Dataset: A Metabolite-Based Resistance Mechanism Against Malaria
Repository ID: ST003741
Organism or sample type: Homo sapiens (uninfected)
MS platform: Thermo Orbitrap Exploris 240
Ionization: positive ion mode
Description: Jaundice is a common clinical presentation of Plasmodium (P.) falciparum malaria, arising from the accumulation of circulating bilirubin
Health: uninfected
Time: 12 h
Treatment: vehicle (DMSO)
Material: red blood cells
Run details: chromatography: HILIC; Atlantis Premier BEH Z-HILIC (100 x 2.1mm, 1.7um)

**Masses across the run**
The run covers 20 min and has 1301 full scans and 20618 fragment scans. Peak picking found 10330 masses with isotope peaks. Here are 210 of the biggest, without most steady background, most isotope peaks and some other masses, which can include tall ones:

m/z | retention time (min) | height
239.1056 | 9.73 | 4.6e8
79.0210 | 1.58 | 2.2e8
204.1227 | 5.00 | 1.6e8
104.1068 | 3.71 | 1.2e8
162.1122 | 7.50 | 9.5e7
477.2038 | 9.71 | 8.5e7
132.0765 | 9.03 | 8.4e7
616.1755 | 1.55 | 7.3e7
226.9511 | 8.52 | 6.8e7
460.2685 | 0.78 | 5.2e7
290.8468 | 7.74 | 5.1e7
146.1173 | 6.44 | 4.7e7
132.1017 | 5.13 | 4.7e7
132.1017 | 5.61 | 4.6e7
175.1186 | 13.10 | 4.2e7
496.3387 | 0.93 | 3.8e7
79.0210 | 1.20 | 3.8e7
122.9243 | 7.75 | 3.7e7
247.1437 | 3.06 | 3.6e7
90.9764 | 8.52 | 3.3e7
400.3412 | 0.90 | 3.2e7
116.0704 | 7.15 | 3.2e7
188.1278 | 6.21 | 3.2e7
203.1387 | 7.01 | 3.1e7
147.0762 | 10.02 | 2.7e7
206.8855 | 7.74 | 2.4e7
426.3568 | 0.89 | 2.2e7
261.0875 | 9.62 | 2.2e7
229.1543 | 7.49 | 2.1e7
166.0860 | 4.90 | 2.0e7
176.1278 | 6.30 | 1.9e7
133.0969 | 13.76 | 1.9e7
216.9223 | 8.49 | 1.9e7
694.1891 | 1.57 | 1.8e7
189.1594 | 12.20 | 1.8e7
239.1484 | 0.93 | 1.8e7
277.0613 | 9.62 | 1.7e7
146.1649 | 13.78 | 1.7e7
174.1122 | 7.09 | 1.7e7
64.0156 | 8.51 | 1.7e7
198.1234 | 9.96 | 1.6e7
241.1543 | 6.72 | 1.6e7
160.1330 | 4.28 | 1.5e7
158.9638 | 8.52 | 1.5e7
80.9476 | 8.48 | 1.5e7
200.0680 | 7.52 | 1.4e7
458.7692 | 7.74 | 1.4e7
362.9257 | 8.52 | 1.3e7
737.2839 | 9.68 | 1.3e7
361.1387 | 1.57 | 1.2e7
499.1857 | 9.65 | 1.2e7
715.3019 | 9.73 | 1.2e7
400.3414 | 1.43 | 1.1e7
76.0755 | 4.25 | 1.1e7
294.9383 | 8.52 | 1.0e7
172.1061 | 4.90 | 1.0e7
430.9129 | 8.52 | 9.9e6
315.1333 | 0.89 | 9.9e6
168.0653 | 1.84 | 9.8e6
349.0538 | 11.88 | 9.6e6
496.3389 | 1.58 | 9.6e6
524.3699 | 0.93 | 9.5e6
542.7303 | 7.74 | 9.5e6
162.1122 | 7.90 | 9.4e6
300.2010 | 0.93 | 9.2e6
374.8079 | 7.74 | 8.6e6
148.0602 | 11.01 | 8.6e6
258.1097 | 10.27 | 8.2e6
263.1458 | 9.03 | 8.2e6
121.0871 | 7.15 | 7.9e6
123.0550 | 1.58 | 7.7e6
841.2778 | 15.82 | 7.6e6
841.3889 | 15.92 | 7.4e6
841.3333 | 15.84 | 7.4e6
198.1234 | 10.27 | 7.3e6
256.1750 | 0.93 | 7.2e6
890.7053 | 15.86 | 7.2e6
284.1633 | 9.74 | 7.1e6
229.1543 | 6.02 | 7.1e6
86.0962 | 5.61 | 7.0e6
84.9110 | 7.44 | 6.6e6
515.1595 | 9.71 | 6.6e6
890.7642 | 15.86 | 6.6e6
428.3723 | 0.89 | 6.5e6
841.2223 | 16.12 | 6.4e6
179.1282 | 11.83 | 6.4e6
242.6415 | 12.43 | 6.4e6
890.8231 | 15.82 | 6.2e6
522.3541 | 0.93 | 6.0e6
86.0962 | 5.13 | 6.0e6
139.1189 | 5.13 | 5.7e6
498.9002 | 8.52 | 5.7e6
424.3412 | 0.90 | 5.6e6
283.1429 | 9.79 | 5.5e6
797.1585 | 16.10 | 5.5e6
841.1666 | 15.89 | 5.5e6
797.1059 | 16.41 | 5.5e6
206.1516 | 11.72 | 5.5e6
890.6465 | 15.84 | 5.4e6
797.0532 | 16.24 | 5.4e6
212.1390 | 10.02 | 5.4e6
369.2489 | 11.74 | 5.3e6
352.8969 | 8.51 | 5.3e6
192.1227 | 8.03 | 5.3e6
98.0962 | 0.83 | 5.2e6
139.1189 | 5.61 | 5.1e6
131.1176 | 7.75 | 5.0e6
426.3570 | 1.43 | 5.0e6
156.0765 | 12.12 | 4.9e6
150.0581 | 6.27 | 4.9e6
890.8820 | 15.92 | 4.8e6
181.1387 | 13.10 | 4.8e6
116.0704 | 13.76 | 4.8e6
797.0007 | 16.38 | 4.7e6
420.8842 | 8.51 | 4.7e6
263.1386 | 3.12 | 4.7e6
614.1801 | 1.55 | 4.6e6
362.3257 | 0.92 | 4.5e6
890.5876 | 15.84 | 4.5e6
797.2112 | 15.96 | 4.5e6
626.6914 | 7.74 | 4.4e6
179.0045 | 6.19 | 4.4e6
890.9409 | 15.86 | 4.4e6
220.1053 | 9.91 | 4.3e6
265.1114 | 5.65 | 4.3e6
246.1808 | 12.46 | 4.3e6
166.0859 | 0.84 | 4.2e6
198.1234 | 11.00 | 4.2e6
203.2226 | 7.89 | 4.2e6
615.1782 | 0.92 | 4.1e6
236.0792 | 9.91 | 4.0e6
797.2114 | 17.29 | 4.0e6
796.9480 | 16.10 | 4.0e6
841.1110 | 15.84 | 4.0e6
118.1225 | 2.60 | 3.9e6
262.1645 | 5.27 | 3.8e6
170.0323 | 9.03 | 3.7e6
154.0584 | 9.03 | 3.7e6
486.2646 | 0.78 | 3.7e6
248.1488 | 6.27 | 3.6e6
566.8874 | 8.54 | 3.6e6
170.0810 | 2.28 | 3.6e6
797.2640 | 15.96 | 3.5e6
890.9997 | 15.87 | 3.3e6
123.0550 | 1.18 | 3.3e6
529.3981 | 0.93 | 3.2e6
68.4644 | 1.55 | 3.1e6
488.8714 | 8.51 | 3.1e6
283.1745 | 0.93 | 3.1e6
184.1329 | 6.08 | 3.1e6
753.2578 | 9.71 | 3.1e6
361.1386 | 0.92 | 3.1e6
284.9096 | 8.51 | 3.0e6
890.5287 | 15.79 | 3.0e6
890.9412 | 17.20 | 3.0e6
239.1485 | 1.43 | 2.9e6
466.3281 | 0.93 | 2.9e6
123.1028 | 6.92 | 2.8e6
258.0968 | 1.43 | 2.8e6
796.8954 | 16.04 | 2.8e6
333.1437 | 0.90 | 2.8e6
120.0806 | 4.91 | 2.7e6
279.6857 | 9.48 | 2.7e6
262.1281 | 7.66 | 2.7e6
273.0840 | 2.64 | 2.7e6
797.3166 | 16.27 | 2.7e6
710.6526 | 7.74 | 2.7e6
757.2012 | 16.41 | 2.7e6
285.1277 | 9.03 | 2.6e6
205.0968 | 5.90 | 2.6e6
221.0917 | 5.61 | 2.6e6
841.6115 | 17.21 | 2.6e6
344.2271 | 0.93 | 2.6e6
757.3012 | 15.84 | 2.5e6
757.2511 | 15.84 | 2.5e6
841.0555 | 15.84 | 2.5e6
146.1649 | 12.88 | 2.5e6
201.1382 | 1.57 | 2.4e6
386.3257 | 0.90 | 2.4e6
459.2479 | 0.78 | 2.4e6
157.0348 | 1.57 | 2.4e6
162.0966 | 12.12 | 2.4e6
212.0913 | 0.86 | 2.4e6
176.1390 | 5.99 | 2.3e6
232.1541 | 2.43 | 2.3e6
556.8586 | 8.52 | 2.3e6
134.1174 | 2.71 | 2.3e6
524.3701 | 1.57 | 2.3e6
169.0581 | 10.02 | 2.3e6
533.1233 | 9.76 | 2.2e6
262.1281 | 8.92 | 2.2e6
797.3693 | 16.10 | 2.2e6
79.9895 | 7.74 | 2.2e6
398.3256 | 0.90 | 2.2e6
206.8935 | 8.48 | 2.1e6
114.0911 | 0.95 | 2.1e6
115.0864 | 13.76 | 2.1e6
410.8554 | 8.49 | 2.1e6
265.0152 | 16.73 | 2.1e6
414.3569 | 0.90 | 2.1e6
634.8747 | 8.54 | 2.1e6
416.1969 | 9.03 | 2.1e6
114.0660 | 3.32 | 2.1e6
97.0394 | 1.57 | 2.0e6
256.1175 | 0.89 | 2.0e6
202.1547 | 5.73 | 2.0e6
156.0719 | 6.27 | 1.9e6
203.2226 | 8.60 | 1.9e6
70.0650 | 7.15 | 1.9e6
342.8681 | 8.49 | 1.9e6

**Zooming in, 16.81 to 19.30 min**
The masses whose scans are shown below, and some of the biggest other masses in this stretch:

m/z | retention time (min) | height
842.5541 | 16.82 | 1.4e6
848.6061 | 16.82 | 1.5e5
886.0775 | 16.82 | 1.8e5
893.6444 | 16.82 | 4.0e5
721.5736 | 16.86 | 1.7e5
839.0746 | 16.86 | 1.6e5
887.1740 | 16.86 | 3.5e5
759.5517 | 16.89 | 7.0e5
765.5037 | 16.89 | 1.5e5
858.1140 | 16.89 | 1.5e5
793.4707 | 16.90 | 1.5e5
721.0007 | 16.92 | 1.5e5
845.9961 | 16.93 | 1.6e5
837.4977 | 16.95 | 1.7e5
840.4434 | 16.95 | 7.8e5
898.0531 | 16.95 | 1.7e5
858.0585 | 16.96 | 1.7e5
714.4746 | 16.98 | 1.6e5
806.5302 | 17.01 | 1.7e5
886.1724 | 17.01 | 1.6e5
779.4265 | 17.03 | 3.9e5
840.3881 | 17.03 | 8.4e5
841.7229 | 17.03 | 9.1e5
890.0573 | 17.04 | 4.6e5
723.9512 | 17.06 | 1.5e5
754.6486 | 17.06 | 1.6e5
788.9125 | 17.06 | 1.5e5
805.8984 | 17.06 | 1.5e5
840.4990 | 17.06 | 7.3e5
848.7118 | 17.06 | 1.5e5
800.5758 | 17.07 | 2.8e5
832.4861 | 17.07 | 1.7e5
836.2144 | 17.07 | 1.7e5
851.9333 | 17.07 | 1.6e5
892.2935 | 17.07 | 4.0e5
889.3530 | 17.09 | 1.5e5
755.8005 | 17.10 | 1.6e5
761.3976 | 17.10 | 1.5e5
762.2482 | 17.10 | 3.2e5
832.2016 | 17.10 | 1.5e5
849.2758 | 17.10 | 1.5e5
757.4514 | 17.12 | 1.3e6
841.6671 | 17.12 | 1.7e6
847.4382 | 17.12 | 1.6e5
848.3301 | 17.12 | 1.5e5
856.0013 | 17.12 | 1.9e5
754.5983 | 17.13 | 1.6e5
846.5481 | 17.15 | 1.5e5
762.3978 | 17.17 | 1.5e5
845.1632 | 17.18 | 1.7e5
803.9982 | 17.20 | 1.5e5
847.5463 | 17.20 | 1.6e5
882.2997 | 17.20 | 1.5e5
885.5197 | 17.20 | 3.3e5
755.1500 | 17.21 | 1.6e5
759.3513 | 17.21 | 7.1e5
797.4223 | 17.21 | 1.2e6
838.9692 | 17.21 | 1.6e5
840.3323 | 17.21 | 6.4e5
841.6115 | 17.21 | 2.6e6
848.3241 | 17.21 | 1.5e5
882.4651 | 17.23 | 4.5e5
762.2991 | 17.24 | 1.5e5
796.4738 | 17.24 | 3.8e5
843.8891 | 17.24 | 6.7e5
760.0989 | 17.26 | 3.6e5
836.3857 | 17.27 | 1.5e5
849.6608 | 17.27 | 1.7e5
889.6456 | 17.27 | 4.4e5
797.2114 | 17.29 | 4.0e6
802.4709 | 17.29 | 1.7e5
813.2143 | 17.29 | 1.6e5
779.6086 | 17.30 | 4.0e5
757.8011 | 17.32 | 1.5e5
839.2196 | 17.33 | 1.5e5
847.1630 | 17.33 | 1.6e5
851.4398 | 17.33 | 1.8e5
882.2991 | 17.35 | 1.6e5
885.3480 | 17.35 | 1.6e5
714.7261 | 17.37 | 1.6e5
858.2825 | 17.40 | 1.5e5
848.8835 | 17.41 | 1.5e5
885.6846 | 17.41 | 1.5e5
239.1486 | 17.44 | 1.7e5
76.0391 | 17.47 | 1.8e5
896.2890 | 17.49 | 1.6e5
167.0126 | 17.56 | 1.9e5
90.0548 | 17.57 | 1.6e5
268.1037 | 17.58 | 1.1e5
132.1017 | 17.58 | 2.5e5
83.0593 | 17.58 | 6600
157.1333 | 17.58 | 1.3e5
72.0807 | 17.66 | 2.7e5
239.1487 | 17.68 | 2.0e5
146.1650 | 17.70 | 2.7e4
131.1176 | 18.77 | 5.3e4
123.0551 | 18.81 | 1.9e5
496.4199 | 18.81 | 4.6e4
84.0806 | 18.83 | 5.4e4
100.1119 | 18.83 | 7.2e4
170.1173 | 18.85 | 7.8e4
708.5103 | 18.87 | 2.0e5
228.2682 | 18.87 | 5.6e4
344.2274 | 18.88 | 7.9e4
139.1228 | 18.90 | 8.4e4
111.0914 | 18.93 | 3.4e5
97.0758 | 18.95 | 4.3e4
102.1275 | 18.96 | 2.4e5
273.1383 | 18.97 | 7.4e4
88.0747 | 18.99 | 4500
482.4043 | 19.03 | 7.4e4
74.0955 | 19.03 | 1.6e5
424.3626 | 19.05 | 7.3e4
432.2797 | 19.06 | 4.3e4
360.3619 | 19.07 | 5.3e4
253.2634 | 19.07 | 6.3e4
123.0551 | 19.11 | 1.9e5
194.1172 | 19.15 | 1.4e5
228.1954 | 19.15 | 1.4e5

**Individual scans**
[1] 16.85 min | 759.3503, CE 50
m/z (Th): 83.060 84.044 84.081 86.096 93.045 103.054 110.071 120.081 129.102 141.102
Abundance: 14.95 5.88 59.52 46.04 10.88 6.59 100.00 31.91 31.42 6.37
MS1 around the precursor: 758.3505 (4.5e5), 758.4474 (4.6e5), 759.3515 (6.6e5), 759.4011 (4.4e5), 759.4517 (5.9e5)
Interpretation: Low-mass fragments fit 141.102 C7H13N2O+, 129.102 C6H13N2O+, 120.081 C8H10N+, 110.071 C5H8N3+, 103.054 C8H7+, 93.045 C5H5N2+, 86.096 C5H12N+, 84.081 C5H10N+, 84.044 C4H6NO+, 83.060 C4H7N2+. The spectrum may be mixed.

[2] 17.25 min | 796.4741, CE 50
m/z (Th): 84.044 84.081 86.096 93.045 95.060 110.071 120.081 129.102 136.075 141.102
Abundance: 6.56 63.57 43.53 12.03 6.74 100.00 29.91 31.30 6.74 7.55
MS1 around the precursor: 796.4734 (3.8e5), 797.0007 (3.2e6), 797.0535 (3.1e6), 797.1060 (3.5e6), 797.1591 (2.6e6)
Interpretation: Low-mass fragments fit 141.102 C7H13N2O+, 136.075 C8H10NO+, 129.102 C6H13N2O+, 120.081 C8H10N+, 110.071 C5H8N3+, 95.060 C5H7N2+, 93.045 C5H5N2+, 86.096 C5H12N+, 84.081 C5H10N+, 84.044 C4H6NO+. The spectrum may be mixed.

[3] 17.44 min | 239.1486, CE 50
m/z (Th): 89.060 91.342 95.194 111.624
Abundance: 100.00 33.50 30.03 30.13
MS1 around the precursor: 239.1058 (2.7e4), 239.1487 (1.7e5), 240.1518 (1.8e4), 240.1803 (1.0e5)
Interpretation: Composition C10H23O6+; not identified further. This scan alone may not settle the call.
Ranked candidates for C10H22O6 [M+H]+:
  pentaethylene glycol, OCCOCCOCCOCCOCCO: 25%
  none of these: 75%
Fragment ions:
  89.060 C4H9O2+

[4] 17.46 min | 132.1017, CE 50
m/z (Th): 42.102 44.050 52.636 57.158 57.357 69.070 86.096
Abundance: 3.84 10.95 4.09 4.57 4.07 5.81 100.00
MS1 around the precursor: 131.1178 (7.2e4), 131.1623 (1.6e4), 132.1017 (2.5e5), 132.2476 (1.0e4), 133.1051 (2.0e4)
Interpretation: Likely Leucine, CC(C)CC(N)C(=O)O or a close isomer (C6H13NO2, [M+H]+). Class: Carboxylic acids and derivatives.
Fragment ions:
  44.050 C2H6N+ loss of C4H8O2
  69.070 C5H9+ loss of CH5NO2
  86.096 C5H12N+ loss of CH2O2

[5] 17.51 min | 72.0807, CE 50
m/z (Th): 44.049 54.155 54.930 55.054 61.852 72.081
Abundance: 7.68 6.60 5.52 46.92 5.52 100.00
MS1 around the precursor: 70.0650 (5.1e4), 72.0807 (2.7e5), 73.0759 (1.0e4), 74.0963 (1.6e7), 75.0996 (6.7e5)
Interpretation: Ion C4H10N+, likely [M+H]+ of C4H9N; structure open.
Ranked candidates for C4H9N [M+H]+:
  Pyrrolidine, C1CCNC1: 18%
  none of these: 82%
Fragment ions:
  44.049 C2H6N+ loss of C2H4
  55.054 C4H7+ loss of NH3
  72.081 precursor

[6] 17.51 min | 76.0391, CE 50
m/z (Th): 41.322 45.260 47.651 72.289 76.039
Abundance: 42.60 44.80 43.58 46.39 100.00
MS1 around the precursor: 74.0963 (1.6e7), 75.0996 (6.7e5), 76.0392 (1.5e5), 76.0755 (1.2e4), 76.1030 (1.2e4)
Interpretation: Composition C2H6NO2+; not identified further. This scan alone may not settle the call. Much of the strong signal is not assigned to this ion.

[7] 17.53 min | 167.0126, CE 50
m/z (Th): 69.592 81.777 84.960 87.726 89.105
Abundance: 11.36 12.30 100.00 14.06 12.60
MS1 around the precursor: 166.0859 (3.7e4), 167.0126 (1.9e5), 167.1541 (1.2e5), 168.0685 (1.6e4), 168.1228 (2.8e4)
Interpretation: Likely inorganic or metal-containing ion. This scan alone may not settle the call.

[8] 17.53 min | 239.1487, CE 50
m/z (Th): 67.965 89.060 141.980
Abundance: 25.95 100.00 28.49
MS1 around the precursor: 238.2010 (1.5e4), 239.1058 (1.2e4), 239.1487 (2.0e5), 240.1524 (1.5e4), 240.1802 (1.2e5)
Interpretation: Ion C10H23O6+, likely [M+H]+ of C10H22O6; structure open.
Ranked candidates for C10H22O6 [M+H]+:
  pentaethylene glycol, OCCOCCOCCOCCOCCO: 48%
  none of these: 52%
Fragment ions:
  89.060 C4H9O2+

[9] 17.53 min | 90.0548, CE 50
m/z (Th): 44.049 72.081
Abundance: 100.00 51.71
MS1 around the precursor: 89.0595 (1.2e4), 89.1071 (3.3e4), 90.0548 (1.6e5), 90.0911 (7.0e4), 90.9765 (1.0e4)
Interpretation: Tentatively Alanine, CC(N)C(=O)O (C3H7NO2, [M+H]+).
Ranked candidates for C3H7NO2 [M+H]+:
  Alanine, CC(N)C(=O)O: 50%
  Sarcosine, CNCC(=O)O: 13%
  none of these: 37%
Fragment ions:
  44.049 C2H6N+ loss of CH2O2

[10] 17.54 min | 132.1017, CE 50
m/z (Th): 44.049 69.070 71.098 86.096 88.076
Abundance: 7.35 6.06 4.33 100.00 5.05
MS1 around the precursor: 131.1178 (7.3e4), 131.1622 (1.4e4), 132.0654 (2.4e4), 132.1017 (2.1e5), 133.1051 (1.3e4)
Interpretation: Likely Leucine, CC(C)CC(N)C(=O)O or a close isomer (C6H13NO2, [M+H]+).
Fragment ions:
  44.049 C2H6N+ loss of C4H8O2
  69.070 C5H9+ loss of CH5NO2
  86.096 C5H12N+ loss of CH2O2
  88.076 C4H10NO+ loss of C2H4O

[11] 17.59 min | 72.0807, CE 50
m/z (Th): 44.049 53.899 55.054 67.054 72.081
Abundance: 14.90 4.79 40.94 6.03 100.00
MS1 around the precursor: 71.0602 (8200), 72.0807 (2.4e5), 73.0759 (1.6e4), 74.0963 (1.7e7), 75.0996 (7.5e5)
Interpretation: Ion C4H10N+, likely [M+H]+ of C4H9N; structure open.
Fragment ions:
  44.049 C2H6N+ loss of C2H4
  55.054 C4H7+ loss of NH3
  72.081 precursor

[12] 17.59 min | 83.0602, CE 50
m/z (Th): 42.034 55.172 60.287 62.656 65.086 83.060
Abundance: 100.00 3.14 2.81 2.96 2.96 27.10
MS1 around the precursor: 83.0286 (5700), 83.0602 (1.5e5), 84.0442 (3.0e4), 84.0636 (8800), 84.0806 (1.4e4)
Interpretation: Composition C4H7N2+; not identified further. This scan alone may not settle the call.
Fragment ions:
  42.034 C2H4N+ loss of C2H3N
  83.060 precursor

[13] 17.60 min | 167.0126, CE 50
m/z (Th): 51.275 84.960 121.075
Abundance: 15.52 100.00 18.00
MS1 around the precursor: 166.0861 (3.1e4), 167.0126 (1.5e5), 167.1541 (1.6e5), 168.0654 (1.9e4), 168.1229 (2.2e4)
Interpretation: Likely inorganic or metal-containing ion. This scan alone may not settle the call. The spectrum may be mixed.

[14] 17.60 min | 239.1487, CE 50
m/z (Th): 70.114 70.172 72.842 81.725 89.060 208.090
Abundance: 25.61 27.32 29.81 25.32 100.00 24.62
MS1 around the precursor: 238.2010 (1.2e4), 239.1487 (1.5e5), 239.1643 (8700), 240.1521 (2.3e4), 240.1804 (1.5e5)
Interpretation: Composition C10H23O6+; not identified further. This scan alone may not settle the call. Much of the strong signal is not assigned to this ion.

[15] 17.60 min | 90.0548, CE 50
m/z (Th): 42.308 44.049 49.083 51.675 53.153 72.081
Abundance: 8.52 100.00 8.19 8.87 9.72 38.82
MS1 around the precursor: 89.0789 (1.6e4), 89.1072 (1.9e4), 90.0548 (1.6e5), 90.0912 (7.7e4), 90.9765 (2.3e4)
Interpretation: Tentatively Alanine, CC(N)C(=O)O (C3H7NO2, [M+H]+). Class: Carboxylic acids and derivatives.
Ranked candidates for C3H7NO2 [M+H]+:
  Alanine, CC(N)C(=O)O: 51%
  Sarcosine, CNCC(=O)O: 13%
  none of these: 36%
Fragment ions:
  44.049 C2H6N+ loss of CH2O2

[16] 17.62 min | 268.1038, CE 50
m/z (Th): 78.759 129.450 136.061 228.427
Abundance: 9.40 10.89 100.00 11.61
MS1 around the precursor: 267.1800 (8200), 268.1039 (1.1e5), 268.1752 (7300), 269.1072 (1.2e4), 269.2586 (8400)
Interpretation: Composition C10H14N5O4+; not identified further. This scan alone may not settle the call.
Ranked candidates for C10H13N5O4 [M+H]+:
  2-(hydroxymethyl)-5-(2-imino-1H-purin-9-yl)oxolane-3,4-diol, N=c1nc2c(c[nH]1)ncn2C1OC(CO)C(O)C1O: 12%
  Adenosine, Nc1ncnc2c1ncn2C1OC(CO)C(O)C1O: 4%
  2-(6-aminopurin-9-yl)oxane-3,4,5-triol, Nc1ncnc2c1ncn2C1OCC(O)C(O)C1O: 3%
  none of these: 81%
Fragment ions:
  136.061 C5H6N5+

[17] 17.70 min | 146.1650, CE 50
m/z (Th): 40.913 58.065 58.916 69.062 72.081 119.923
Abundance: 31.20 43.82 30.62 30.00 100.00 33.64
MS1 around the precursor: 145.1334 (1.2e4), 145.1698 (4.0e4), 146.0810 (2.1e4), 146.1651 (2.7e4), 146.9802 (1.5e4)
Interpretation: Ion C7H20N3+, likely [M+H]+ of C7H19N3; structure open.
Fragment ions:
  58.065 C3H8N+ loss of C4H12N2
  72.081 C4H10N+ loss of C3H10N2

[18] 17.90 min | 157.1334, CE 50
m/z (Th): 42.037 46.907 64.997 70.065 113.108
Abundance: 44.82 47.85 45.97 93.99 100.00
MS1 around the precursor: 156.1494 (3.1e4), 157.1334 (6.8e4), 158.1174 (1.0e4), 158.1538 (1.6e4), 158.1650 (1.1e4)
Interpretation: Composition C8H17N2O+; not identified further.
Fragment ions:
  70.065 C4H8N+ loss of C4H9NO
  113.108 C6H13N2+ loss of C2H4O

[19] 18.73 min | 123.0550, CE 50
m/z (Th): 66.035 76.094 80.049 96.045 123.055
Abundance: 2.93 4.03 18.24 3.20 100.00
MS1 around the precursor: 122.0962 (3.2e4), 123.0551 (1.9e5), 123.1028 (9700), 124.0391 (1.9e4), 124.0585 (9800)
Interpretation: Ion C6H7N2O+, likely [M+H]+ of C6H6N2O; structure open.
Fragment ions:
  80.049 C5H6N+ loss of HNCO
  96.045 C5H6NO+ loss of HCN
  123.055 precursor

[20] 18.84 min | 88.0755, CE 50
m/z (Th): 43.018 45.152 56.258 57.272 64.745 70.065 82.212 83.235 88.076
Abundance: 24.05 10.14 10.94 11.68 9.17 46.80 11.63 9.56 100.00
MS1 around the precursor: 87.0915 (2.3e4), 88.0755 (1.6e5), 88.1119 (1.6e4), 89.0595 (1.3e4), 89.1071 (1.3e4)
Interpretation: Ion C4H10NO+, likely [M+H]+ of C4H9NO; structure open.
Ranked candidates for C4H9NO [M+H]+:
  Dimethylacetamide, CC(=O)N(C)C: 24%
  3-aminobutan-2-one, CC(=O)C(C)N: 7%
  pyrrolidin-3-ol, OC1CCNC1: 4%
  2-(1-Aziridinyl)ethanol, OCCN1CC1: 3%
  none of these: 62%
Fragment ions:
  43.018 C2H3O+ loss of C2H7N
  70.065 C4H8N+ loss of H2O
  88.076 precursor

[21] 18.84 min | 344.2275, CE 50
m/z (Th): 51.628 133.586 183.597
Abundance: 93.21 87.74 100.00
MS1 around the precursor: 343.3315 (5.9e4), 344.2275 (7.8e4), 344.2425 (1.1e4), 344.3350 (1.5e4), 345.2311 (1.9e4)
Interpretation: Tentative composition C14H34NO8+. This scan alone may not settle the call. Much of the strong signal is not assigned to this ion.

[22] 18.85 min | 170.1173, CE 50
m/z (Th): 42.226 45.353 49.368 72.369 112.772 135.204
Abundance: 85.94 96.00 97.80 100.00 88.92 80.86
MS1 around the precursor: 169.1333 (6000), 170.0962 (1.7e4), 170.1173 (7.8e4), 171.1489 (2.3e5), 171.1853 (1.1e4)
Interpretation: Composition C9H16NO2+; not identified further. This scan alone may not settle the call. Much of the strong signal is not assigned to this ion.

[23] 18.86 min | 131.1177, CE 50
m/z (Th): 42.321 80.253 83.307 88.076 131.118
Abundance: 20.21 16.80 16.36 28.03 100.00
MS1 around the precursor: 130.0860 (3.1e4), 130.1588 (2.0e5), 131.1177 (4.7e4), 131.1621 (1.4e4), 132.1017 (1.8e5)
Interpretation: Composition C6H15N2O+; not identified further. This scan alone may not settle the call.

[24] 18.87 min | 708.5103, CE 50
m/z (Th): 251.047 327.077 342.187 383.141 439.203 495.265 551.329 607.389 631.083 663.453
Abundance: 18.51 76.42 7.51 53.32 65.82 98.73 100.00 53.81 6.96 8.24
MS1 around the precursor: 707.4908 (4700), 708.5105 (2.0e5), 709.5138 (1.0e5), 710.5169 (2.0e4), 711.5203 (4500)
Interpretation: Ranked ion formulas (unconfirmed): C44H71NO4P+ 0.37.

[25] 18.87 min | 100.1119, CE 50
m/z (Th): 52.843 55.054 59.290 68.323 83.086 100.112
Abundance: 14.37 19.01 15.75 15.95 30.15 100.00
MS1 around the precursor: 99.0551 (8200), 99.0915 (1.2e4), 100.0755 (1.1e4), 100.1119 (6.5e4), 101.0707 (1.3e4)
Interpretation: Composition C6H14N+; not identified further.
Fragment ions:
  55.054 C4H7+ loss of C2H7N
  83.086 C6H11+ loss of NH3
  100.112 precursor

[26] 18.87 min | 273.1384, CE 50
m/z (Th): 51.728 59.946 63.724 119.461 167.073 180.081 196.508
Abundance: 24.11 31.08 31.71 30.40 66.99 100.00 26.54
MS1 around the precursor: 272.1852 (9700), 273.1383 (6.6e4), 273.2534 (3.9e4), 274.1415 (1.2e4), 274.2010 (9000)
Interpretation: Composition C19H17N2+; not identified further. This scan alone may not settle the call.
Ranked candidates for C19H16N2 [M+H]+:
  9-(2-pyridin-2-ylethyl)carbazole, c1ccc(CCn2c3ccccc3c3ccccc32)nc1: 7%
  9-(2-pyridin-4-ylethyl)carbazole, c1ccc2c(c1)c1ccccc1n2CCc1ccncc1: 5%
  none of these: 88%
Fragment ions:
  167.073 C12H9N+•
  180.081 C13H10N+ loss of C6H7N

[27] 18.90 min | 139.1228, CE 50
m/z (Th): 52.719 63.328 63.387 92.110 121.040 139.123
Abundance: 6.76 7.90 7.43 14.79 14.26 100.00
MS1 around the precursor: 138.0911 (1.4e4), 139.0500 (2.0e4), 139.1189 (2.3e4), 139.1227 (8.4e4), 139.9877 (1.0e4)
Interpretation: Composition C8H15N2+; not identified further. This scan alone may not settle the call.

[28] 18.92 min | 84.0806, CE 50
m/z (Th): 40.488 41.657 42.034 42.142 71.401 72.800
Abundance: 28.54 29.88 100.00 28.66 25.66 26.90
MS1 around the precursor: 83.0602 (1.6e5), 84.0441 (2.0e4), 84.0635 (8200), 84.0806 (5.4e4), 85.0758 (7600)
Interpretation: Composition C5H10N+; not identified further. This scan alone may not settle the call.

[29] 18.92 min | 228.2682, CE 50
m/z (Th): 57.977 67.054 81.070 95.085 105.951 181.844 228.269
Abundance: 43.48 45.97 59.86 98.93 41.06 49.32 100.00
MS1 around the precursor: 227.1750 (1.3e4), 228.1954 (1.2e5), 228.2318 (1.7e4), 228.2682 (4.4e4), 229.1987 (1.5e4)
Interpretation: Composition C15H34N+; not identified further. The spectrum may be mixed.

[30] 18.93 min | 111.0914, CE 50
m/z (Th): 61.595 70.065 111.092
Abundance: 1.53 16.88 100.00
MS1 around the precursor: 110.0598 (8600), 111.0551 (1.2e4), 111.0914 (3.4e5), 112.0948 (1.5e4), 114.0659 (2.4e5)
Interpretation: Composition C6H11N2+; not identified further. This scan alone may not settle the call.
Fragment ions:
  70.065 C4H8N+ loss of C2H3N
  111.092 precursor

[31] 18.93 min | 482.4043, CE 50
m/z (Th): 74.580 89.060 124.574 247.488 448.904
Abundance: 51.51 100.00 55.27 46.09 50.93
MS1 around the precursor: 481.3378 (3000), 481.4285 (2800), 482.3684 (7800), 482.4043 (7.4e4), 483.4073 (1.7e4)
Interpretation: Tentative composition C25H56NO7+. This scan alone may not settle the call. Much of the strong signal is not assigned to this ion.

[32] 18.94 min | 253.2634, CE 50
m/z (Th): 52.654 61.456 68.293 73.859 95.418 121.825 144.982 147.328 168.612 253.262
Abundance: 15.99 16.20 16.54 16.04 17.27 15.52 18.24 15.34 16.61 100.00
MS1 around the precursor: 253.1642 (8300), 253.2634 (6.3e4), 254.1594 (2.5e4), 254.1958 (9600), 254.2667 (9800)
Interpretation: Tentative composition C16H33N2+. This scan alone may not settle the call. Much of the strong signal is not assigned to this ion.

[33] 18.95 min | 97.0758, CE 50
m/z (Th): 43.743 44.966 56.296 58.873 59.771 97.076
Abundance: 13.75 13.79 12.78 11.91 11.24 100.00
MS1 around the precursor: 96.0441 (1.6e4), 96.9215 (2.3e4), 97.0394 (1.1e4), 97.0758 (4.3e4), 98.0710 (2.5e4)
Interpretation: Composition C5H9N2+; not identified further. This scan alone may not settle the call.

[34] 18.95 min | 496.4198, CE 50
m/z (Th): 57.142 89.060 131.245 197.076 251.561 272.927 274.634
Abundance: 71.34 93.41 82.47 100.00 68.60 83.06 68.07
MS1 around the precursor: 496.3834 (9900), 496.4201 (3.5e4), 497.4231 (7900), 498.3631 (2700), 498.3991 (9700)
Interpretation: Composition C26H58NO7+; not identified further. This scan alone may not settle the call. Much of the strong signal is not assigned to this ion.

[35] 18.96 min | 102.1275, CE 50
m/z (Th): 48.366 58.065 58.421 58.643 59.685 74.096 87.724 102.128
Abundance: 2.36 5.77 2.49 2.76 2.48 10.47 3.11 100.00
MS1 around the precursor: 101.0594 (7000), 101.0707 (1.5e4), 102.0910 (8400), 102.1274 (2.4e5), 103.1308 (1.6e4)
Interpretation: Ion C6H16N+, likely [M+H]+ of C6H15N; structure open.
Ranked candidates for C6H15N [M+H]+:
  Triethylamine, CCN(CC)CC: 50%
  none of these: 50%
Fragment ions:
  58.065 C3H8N+ loss of C3H8
  74.096 C4H12N+ loss of C2H4
  102.128 precursor

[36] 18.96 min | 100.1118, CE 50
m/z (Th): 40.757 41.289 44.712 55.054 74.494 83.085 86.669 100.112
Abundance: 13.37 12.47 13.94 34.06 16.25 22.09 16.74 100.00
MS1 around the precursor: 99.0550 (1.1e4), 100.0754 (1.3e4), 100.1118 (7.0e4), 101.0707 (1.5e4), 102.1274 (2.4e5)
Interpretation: Composition C6H14N+; not identified further.

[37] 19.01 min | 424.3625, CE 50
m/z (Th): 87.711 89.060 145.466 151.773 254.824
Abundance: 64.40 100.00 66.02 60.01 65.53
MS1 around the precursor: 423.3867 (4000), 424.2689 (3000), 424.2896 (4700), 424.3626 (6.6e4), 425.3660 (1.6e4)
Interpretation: Tentative composition C22H50NO6+. This scan alone may not settle the call. Much of the strong signal is not assigned to this ion.

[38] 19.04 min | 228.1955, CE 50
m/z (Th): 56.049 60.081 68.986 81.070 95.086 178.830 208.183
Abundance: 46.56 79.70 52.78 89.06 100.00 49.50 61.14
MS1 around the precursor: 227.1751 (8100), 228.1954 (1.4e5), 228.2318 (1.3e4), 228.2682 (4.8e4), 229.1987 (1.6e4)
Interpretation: Composition C13H26NO2+; not identified further.
Ranked candidates for C13H22O2 [M+NH4]+:
  Neryl propionate, CCC(=O)OCC=C(C)CCC=C(C)C: 20%
  1,5-Dimethyl-1-vinylhex-4-enyl propionate, C=CC(C)(CCC=C(C)C)OC(=O)CC: 4%
  none of these: 76%
Fragment ions:
  56.049 C3H6N+
  60.081 C3H10N+
  81.070 C6H9+
  95.086 C7H11+

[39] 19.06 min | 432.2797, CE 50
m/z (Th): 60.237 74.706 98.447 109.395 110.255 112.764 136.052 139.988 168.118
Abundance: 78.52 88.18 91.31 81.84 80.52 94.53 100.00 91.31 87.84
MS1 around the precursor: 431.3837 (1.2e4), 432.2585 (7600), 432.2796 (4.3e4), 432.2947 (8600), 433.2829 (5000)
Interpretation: Tentative composition C18H42NO10+. This scan alone may not settle the call. Much of the strong signal is not assigned to this ion.

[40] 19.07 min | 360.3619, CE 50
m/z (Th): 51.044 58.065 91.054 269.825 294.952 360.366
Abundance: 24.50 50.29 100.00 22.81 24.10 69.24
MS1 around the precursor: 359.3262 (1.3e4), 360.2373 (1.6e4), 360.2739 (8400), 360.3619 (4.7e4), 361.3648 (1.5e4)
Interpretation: Ranked ion formulas (unconfirmed): C25H46N+ 0.77. If C25H46N+: peaks explained: 91.054 C7H7+, 58.065 C3H8N+.

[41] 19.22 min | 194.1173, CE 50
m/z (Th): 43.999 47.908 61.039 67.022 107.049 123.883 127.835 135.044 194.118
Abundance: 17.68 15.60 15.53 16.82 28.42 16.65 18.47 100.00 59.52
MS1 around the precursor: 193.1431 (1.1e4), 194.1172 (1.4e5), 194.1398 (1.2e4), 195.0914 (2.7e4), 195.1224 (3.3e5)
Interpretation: Precursor loses C3H9N to 135.044. Low-mass fragments fit 107.049 C7H7O+.

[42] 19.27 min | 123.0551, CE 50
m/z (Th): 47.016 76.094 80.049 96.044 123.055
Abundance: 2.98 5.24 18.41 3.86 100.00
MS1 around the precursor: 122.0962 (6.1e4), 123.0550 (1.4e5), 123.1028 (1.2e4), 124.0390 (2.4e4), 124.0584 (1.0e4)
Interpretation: Tentatively Isonicotinamide, NC(=O)c1ccncc1 or a related isomer (C6H6N2O, [M+H]+).
Fragment ions:
  80.049 C5H6N+ loss of HNCO
  96.044 C5H6NO+ loss of HCN
  123.055 precursor

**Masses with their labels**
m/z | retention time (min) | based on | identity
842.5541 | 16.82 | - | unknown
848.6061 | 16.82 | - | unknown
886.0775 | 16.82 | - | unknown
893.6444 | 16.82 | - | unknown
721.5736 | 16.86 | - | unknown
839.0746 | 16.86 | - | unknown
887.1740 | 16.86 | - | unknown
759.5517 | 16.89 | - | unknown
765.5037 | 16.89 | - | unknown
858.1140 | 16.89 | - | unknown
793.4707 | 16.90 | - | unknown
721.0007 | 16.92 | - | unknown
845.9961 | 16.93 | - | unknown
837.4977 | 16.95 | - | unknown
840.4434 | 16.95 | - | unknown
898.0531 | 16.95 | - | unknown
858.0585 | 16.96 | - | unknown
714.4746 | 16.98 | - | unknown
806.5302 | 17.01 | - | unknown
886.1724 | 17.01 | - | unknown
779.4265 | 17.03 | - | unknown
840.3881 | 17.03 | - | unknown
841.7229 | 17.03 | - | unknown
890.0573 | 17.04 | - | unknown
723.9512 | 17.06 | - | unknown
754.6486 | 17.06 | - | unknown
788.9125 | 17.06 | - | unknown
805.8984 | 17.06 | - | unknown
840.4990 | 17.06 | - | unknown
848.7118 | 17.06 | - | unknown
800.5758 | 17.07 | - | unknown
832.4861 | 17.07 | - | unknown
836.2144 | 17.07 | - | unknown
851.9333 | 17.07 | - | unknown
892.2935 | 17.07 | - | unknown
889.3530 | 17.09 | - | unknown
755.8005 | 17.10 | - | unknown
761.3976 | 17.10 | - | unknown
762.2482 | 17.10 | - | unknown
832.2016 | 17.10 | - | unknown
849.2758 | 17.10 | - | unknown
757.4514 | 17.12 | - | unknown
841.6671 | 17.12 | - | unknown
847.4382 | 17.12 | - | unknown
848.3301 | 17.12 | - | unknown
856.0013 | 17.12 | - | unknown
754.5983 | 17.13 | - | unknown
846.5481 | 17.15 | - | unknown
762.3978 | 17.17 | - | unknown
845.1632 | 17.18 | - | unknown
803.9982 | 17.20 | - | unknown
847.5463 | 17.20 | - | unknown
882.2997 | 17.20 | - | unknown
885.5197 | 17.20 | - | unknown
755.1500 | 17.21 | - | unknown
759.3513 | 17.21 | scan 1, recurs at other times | unknown (perhaps background, or a peak's tail)
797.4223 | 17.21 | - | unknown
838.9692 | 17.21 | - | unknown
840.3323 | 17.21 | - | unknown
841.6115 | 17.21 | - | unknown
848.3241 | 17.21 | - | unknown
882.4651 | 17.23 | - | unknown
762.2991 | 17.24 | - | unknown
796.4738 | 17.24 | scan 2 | unknown
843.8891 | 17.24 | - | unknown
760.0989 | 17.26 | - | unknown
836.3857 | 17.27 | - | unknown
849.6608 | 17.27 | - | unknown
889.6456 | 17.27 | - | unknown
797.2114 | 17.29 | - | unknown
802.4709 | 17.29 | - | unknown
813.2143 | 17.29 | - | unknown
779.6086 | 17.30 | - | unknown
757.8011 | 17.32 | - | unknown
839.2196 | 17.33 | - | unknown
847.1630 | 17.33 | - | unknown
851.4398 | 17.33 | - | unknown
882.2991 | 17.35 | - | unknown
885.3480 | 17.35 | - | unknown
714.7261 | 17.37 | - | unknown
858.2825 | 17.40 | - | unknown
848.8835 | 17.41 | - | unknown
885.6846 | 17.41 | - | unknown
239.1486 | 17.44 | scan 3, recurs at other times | probably C10H23O6+ (perhaps background, or a peak's tail)
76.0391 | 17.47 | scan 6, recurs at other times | probably C2H6NO2+ (the spectrum may be mixed) (perhaps background, or a peak's tail)
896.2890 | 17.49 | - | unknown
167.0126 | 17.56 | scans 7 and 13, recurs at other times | probably an inorganic or metal-containing ion (perhaps background, or a peak's tail)
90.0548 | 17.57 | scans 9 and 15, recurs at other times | tentatively Alanine, C3H7NO2 [M+H]+ (perhaps background, or a peak's tail)
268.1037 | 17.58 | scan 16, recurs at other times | probably C10H14N5O4+ (perhaps background, or a peak's tail)
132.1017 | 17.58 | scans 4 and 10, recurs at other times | likely Leucine or an isomer, C6H13NO2 [M+H]+ (perhaps background, or a peak's tail)
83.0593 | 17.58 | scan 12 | probably C4H7N2+
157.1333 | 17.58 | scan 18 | C8H17N2O+
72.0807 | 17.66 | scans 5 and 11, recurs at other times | probably C4H9N [M+H]+ (perhaps background, or a peak's tail)
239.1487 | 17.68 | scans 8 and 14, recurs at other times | probably C10H22O6 [M+H]+ (perhaps background, or a peak's tail)
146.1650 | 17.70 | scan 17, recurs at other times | probably C7H19N3 [M+H]+ (perhaps background, or a peak's tail)
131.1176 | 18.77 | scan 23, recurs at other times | probably C6H15N2O+ (perhaps background, or a peak's tail)
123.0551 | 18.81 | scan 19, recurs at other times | probably C6H6N2O [M+H]+ (perhaps background, or a peak's tail)
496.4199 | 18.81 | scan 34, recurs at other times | probably C26H58NO7+ (the spectrum may be mixed) (perhaps background, or a peak's tail)
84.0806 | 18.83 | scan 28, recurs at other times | probably C5H10N+ (perhaps background, or a peak's tail)
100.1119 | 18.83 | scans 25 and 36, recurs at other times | C6H14N+ (perhaps background, or a peak's tail)
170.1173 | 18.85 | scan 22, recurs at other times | probably C9H16NO2+ (the spectrum may be mixed) (perhaps background, or a peak's tail)
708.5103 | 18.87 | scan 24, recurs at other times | unknown (perhaps background, or a peak's tail)
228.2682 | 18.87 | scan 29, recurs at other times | probably C15H34N+ (the spectrum may be mixed) (perhaps background, or a peak's tail)
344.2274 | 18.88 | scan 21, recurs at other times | tentatively C14H34NO8+ (the spectrum may be mixed) (perhaps background, or a peak's tail)
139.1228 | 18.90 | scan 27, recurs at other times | probably C8H15N2+ (perhaps background, or a peak's tail)
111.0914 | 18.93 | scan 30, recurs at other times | probably C6H11N2+ (perhaps background, or a peak's tail)
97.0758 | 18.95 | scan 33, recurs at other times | probably C5H9N2+ (perhaps background, or a peak's tail)
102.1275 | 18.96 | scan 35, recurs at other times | probably C6H15N [M+H]+ (perhaps background, or a peak's tail)
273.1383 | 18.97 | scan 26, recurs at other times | probably C19H17N2+ (perhaps background, or a peak's tail)
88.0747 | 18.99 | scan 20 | probably C4H9NO [M+H]+
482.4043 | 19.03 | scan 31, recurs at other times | tentatively C25H56NO7+ (the spectrum may be mixed) (perhaps background, or a peak's tail)
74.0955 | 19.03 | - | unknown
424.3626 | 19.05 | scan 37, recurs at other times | tentatively C22H50NO6+ (the spectrum may be mixed) (perhaps background, or a peak's tail)
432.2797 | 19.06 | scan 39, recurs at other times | tentatively C18H42NO10+ (the spectrum may be mixed) (perhaps background, or a peak's tail)
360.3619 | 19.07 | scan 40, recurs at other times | unknown (perhaps background, or a peak's tail)
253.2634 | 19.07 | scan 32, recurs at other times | tentatively C16H33N2+ (the spectrum may be mixed) (perhaps background, or a peak's tail)
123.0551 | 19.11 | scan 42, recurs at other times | tentatively Isonicotinamide or an isomer, C6H6N2O [M+H]+ (perhaps background, or a peak's tail)
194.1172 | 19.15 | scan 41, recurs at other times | unknown (perhaps background, or a peak's tail)
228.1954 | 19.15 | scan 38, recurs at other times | C13H26NO2+ (perhaps background, or a peak's tail)